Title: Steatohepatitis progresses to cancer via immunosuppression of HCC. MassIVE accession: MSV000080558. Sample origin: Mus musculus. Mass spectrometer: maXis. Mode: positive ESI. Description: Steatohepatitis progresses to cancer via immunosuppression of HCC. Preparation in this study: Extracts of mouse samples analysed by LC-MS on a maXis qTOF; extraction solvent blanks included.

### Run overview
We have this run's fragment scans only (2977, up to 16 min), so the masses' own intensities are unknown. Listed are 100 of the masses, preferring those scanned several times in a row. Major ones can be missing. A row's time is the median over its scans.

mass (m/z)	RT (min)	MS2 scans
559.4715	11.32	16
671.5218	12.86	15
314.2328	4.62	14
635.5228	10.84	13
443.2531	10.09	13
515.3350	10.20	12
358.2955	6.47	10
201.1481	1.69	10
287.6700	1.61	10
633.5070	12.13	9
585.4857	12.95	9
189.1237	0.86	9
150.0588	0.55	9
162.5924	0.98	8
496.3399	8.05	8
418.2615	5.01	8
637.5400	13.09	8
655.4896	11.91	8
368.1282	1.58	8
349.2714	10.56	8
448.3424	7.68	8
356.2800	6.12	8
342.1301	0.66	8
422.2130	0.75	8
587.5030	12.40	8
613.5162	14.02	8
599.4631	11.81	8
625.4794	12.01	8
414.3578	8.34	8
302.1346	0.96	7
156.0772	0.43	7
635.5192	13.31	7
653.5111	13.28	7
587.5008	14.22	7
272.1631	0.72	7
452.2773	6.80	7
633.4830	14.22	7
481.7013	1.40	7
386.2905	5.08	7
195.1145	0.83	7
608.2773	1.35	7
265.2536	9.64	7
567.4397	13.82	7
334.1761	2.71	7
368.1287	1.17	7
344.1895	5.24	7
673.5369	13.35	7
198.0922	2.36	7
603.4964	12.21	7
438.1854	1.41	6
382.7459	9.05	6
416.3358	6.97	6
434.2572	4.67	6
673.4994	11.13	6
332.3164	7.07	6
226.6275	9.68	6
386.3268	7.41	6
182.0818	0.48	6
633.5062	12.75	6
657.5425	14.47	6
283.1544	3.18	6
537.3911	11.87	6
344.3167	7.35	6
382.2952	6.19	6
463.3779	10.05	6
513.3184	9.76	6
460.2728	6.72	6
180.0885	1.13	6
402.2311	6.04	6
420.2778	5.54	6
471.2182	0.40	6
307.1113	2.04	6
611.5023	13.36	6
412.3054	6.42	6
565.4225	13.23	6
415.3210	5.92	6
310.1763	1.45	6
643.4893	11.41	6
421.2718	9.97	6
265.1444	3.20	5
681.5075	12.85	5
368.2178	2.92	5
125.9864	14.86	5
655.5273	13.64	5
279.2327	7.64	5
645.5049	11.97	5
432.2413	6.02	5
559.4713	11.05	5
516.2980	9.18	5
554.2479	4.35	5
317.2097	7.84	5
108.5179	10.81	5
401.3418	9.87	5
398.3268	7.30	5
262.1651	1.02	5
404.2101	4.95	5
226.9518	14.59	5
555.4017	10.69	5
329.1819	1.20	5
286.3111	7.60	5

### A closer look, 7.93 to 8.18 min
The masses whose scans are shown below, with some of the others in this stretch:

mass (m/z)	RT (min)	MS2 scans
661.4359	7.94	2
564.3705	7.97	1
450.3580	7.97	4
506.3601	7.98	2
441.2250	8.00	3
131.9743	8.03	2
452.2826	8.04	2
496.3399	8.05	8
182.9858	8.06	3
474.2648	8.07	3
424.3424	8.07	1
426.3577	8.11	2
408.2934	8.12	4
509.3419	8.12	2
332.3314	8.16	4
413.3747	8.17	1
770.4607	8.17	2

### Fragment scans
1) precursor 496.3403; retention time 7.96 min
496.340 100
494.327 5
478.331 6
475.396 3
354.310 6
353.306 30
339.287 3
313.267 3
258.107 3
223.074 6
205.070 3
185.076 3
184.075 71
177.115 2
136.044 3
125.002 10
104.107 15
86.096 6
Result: Fragments are those of a lysophosphatidylcholine. Mass fits LPC 16:0, C24H50NO7P, as [M+H]+. The spectrum gives chain length, not branching or attachment site.
Peak assignments:
  496.340 = C24H51NO7P+ (precursor)
  478.331 = C24H49NO6P+ (H2O lost)
  353.306 = C22H41O3+
  184.075 = C12H10NO+
  104.107 = C5H14NO+
  86.096 = C5H12N+

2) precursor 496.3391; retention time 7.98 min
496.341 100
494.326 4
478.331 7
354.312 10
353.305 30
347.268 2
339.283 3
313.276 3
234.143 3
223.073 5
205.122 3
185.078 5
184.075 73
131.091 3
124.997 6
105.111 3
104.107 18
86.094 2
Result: LPC 16:0, C24H50NO7P, [M+H]+; lysophosphatidylcholine by its class-specific fragments.
Peak assignments:
  496.341 = C24H51NO7P+ (precursor)
  478.331 = C24H49NO6P+ (H2O lost)
  353.305 = C22H41O3+
  223.073 = C8H16O5P+
  104.107 = C5H14NO+

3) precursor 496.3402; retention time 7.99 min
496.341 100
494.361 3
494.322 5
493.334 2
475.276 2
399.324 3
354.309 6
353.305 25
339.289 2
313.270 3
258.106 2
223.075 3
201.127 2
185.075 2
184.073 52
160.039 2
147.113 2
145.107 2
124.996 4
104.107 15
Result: Fragments are those of a lysophosphatidylcholine. Mass fits LPC 16:0, C24H50NO7P, as [M+H]+. The spectrum gives chain length, not branching or attachment site.
Peak assignments:
  496.341 = C24H51NO7P+ (precursor)
  353.305 = C22H41O3+
  339.289 = C21H39O3+
  184.073 = C5H15NO4P+
  104.107 = C5H14NO+

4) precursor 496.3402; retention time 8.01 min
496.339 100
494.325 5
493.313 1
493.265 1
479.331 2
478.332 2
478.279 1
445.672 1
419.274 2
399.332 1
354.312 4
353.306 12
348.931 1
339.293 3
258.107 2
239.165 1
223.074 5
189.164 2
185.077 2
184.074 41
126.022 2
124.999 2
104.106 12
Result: Lipid: LPC 16:0 (C24H50NO7P, [M+H]+). The spectrum gives chain length, not branching or attachment site.
Peak assignments:
  496.339 = C24H51NO7P+ (precursor)
  478.332 = C24H49NO6P+ (H2O lost)
  353.306 = C22H41O3+
  184.074 = C5H15NO4P+
  124.999 = C2H6O4P+
  104.106 = C5H14NO+

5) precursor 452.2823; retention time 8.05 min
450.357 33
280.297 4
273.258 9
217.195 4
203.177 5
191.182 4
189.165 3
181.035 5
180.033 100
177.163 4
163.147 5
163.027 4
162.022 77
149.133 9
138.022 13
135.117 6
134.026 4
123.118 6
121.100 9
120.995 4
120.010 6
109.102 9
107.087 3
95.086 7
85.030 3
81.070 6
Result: Tentatively CC(=O)NC(CS(=O)CC=C(C)CCC=C(C)CCC=C(C)CCC=C(C)C)C(=O)O (C25H41NO4S, [M+H]+).
Candidates for C25H41NO4S [M+H]+, with the chance of each:
  CC(=O)NC(CS(=O)CC=C(C)CCC=C(C)CCC=C(C)CCC=C(C)C)C(=O)O: 54%
  other: 46%
Peak assignments:
  273.258 = C20H33+ (C5H9NO4S lost)
  217.195 = C16H25+
  180.033 = C5H10NO4S+
  162.022 = C5H8NO3S+
  149.133 = C11H17+
  138.022 = C3H8NO3S+
  135.117 = C10H15+
  123.118 = C9H15+
  121.100 = C9H13+
  109.102 = C8H13+
  95.086 = C7H11+
  81.070 = C6H9+

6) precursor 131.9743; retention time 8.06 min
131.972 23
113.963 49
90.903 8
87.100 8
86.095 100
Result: Likely iron adduct ion: FeC2H6NO2+. This scan alone may not settle the call.

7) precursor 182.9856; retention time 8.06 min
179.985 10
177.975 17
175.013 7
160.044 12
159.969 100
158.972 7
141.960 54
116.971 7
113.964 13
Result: Likely inorganic or metal-containing ion.

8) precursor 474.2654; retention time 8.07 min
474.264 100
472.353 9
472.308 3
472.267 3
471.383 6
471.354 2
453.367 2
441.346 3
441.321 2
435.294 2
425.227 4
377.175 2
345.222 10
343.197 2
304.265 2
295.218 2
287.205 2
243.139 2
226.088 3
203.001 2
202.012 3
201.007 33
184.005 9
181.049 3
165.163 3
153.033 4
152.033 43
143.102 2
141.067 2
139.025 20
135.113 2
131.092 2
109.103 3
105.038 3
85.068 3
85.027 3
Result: Comes out with scan 5, and together they fit one molecule, C25H41NO4S, as [M+H]+ there and [M+Na]+ here. The ion is then C25H41NNaO4S+.
Candidates for C25H41NO4S [M+Na]+, with the chance of each:
  CC(=O)NC(CS(=O)CC=C(C)CCC=C(C)CCC=C(C)CCC=C(C)C)C(=O)O: 39%
  other: 61%
Peak assignments:
  474.264 = C25H41NNaO4S+ (precursor)
  377.175 = C19H30NaO4S+ (C6H11N lost)
  345.222 = C20H34NaOS+ (C5H7NO3 lost)
  287.205 = C16H31O2S+ (C9H10NNaO2 lost)
  181.049 = C9H9O4+
  165.163 = C12H21+
  152.033 = C5H7NNaO3+
  105.038 = C4H9OS+
  85.027 = C2H6NaO2+

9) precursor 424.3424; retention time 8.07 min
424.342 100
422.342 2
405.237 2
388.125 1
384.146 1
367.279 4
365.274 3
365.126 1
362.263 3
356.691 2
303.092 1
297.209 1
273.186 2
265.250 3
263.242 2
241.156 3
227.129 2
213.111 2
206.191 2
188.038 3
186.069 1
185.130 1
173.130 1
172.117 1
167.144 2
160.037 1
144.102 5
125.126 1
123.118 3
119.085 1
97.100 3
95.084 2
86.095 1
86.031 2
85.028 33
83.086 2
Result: Composition C25H46NO4+; not identified further. Class: Fatty Acyls.
Peak assignments:
  424.342 = C25H46NO4+ (precursor)
  227.129 = C12H19O4+ (C13H27N lost)
  206.191 = C14H24N+
  167.144 = C11H19O+
  144.102 = C7H14NO2+
  119.085 = C9H11+
  85.028 = C4H5O2+
  83.086 = C6H11+

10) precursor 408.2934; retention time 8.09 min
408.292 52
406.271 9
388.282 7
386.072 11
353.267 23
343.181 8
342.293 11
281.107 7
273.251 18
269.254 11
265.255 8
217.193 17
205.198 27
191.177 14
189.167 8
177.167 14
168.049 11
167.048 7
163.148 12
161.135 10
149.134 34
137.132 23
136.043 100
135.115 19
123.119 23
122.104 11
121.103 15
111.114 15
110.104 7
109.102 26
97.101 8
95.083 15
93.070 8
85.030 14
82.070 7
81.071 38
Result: Composition C24H42NO2S+; not identified further. This scan alone may not settle the call.

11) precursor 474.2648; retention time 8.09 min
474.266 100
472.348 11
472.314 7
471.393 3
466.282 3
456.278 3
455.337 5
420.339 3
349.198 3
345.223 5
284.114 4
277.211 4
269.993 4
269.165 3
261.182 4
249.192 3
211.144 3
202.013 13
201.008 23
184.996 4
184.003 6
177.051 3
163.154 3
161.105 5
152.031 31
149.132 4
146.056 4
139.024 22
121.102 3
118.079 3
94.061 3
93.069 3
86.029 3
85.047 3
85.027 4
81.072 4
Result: Appears at about the same time as scan 5, and together they fit one molecule, C25H41NO4S, as [M+H]+ there and [M+Na]+ here. The ion is then C25H41NNaO4S+.
Candidates for C25H41NO4S [M+Na]+, with the chance of each:
  CC(=O)NC(CS(=O)CC=C(C)CCC=C(C)CCC=C(C)CCC=C(C)C)C(=O)O: 29%
  other: 71%
Peak assignments:
  474.266 = C25H41NNaO4S+ (precursor)
  345.223 = C20H34NaOS+ (C5H7NO3 lost)
  261.182 = C15H26NaO2+
  152.031 = C5H7NNaO3+
  149.132 = C11H17+
  121.102 = C9H13+
  85.027 = C2H6NaO2+

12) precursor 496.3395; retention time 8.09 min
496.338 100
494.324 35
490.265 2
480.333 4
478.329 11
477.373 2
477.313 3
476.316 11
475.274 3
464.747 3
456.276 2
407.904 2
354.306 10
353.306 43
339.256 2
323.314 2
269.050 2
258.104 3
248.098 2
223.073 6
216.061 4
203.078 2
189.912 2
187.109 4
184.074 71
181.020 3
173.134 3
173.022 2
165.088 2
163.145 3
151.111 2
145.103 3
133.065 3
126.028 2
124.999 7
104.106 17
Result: Level 3: LPC 16:0 | C24H50NO7P | [M+H]+. The spectrum gives chain length, not branching or attachment site.
Peak assignments:
  496.338 = C24H51NO7P+ (precursor)
  478.329 = C24H49NO6P+ (H2O lost)
  353.306 = C22H41O3+
  223.073 = C8H16O5P+
  184.074 = C5H15NO4P+
  133.065 = C9H9O+
  124.999 = C2H6O4P+
  104.106 = C5H14NO+

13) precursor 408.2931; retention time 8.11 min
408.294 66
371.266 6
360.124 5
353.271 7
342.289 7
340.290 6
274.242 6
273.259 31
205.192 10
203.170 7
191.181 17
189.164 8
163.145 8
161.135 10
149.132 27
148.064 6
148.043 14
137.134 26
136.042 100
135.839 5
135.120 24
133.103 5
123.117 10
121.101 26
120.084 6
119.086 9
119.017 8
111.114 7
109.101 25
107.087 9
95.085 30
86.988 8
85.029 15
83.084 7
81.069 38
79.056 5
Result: Ion C24H42NO2S+, likely [M+H]+ of C24H41NO2S; structure open.
Candidates for C24H41NO2S [M+H]+, with the chance of each:
  COC(=O)C(N)CSCC=C(C)CCC=C(C)CCC=C(C)CCC=C(C)C: 33%
  COC(=O)C(CS)NCC=C(C)CCC=C(C)CCC=C(C)CCC=C(C)C: 5%
  COC(=O)C(N)CSC(C=C(C)CCC=C(C)C)CC=C(C)CCC=C(C)C: 3%
  other: 59%
Peak assignments:
  408.294 = C24H42NO2S+ (precursor)
  273.259 = C20H33+ (C4H9NO2S lost)
  191.181 = C14H23+
  189.164 = C14H21+
  149.132 = C11H17+
  148.043 = C5H10NO2S+
  136.042 = C4H10NO2S+
  123.117 = C9H15+
  121.101 = C9H13+
  120.084 = C5H14NS+
  119.086 = C9H11+
  119.017 = C4H7O2S+
  109.101 = C8H13+
  107.087 = C8H11+
  95.085 = C7H11+
  85.029 = C4H5O2+
  81.069 = C6H9+

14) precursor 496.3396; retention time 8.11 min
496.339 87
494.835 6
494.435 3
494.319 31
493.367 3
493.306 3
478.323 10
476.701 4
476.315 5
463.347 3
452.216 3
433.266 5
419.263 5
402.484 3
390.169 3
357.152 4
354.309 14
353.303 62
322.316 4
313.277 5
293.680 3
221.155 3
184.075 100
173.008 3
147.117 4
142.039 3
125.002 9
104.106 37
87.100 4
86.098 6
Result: Fragments are those of a lysophosphatidylcholine. Mass fits LPC 16:0, C24H50NO7P, as [M+H]+.
Peak assignments:
  496.339 = C24H51NO7P+ (precursor)
  353.303 = C22H41O3+
  184.075 = C12H10NO+
  104.106 = C5H14NO+

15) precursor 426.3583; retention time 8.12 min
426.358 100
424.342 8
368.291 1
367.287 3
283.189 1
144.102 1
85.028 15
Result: Fragments are those of a acylcarnitine. Mass fits CAR 18:1, C25H47NO4, as [M+H]+.
Peak assignments:
  426.358 = C25H48NO4+ (precursor)
  367.287 = C22H39O4+ (C3H9N lost)
  144.102 = C7H14NO2+
  85.028 = C4H5O2+

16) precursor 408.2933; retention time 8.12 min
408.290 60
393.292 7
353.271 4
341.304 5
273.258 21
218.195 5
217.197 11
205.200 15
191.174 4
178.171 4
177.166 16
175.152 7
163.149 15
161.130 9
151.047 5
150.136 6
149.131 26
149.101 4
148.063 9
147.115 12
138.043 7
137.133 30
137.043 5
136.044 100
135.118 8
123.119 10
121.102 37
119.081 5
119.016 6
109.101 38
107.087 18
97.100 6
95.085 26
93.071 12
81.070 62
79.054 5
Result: Composition C24H42NO2S+; not identified further.
Peak assignments:
  408.290 = C24H42NO2S+ (precursor)
  273.258 = C20H33+ (C4H9NO2S lost)
  218.195 = C12H28NS+ (C12H14O2 lost)
  217.197 = C16H25+ (C8H17NO2S lost)
  175.152 = C10H23S+
  137.133 = C10H17+
  135.118 = C10H15+
  121.102 = C9H13+
  119.016 = C4H7O2S+
  109.101 = C8H13+
  107.087 = C8H11+
  97.100 = C7H13+
  95.085 = C7H11+
  93.071 = C7H9+
  81.070 = C6H9+
  79.054 = C6H7+

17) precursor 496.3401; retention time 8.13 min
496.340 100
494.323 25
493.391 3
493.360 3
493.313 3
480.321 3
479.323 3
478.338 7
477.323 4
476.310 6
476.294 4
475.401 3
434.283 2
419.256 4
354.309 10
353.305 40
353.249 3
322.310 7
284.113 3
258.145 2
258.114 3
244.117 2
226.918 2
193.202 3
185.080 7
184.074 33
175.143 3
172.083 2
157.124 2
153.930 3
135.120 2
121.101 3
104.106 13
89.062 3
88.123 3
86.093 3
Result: Lipid: LPC 16:0 (C24H50NO7P, [M+H]+). Branching and the place of the chain on the backbone are not determined.
Peak assignments:
  496.340 = C24H51NO7P+ (precursor)
  419.256 = C21H40O6P+
  353.305 = C22H41O3+
  322.310 = C21H40NO+
  184.074 = C5H15NO4P+
  121.101 = C9H13+
  104.106 = C5H14NO+

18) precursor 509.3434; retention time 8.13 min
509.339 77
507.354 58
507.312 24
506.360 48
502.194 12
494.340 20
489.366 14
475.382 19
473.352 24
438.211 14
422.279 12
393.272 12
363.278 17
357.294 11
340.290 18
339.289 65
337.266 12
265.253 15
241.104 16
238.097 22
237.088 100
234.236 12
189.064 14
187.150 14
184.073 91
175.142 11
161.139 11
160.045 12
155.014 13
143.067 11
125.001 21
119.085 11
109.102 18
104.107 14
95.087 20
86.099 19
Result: Best ion formula, uncertain: C25H51NO7P+. What was isolated is the M+1 isotope of that ion.

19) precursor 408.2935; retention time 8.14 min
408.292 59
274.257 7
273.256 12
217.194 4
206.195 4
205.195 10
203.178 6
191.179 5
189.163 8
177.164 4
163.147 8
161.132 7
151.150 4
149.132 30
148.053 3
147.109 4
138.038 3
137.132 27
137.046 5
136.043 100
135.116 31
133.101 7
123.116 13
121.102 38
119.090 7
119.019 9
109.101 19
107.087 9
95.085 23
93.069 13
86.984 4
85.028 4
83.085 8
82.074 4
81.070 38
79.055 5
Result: Ion C24H42NO2S+, likely [M+H]+ of C24H41NO2S; structure open. This scan alone may not settle the call.
Candidates for C24H41NO2S [M+H]+, with the chance of each:
  COC(=O)C(N)CSCC=C(C)CCC=C(C)CCC=C(C)CCC=C(C)C: 34%
  COC(=O)C(CS)NCC=C(C)CCC=C(C)CCC=C(C)CCC=C(C)C: 4%
  COC(=O)C(N)CSC(C=C(C)CCC=C(C)C)CC=C(C)CCC=C(C)C: 3%
  other: 59%
Peak assignments:
  408.292 = C24H42NO2S+ (precursor)
  274.257 = C16H36NS+ (C8H6O2 lost)
  273.256 = C20H33+ (C4H9NO2S lost)
  205.195 = C15H25+
  191.179 = C14H23+
  189.163 = C14H21+
  177.164 = C13H21+
  161.132 = C12H17+
  149.132 = C11H17+
  137.132 = C10H17+
  136.043 = C4H10NO2S+
  135.116 = C10H15+
  133.101 = C10H13+
  123.116 = C9H15+
  121.102 = C9H13+
  119.090 = C6H15S+
  109.101 = C8H13+
  95.085 = C7H11+
  93.069 = C7H9+
  85.028 = C4H5O2+
  83.085 = C6H11+
  81.070 = C6H9+
  79.055 = C6H7+

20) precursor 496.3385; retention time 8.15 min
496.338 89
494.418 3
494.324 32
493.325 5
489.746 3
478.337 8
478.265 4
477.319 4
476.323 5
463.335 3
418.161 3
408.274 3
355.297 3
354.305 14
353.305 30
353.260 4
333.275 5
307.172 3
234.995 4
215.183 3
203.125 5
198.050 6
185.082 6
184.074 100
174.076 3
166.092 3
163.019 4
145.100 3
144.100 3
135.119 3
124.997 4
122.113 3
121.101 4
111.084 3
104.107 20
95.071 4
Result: lysophosphatidylcholine; LPC 16:0; C24H50NO7P; [M+H]+.
Peak assignments:
  496.338 = C24H51NO7P+ (precursor)
  353.305 = C22H41O3+
  185.082 = C9H13O4+
  184.074 = C5H15NO4P+
  104.107 = C5H14NO+

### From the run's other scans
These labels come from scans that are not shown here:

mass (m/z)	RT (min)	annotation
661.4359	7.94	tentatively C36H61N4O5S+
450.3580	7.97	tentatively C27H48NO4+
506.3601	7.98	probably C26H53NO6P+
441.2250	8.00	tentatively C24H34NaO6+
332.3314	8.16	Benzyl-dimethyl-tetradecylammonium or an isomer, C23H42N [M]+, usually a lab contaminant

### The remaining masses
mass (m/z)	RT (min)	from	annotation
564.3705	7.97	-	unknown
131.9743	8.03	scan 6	probably an iron adduct ion
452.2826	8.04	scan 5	tentatively CC(=O)NC(CS(=O)CC=C(C)CCC=C(C)CCC=C(C)CCC=C(C)C)C(=O)O, C25H41NO4S [M+H]+
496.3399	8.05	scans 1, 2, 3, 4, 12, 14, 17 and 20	LPC 16:0, C24H50NO7P [M+H]+
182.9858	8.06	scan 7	probably an inorganic or metal-containing ion
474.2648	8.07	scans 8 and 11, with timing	probably [M+Na]+ of the molecule that gives 452.2826 (C25H41NO4S)
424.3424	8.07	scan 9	C25H46NO4+
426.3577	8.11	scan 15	CAR 18:1, C25H47NO4 [M+H]+
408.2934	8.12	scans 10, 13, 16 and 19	probably C24H41NO2S [M+H]+
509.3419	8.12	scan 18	perhaps an isotope peak of C25H51NO7P+
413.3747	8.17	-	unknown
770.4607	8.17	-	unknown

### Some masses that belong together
- At 8.04 min, 2 masses probably come from one molecule, tentatively CC(=O)NC(CS(=O)CC=C(C)CCC=C(C)CCC=C(C)CCC=C(C)C)C(=O)O (C25H41NO4S): 452.2826 [M+H]+ and 474.2648 [M+Na]+.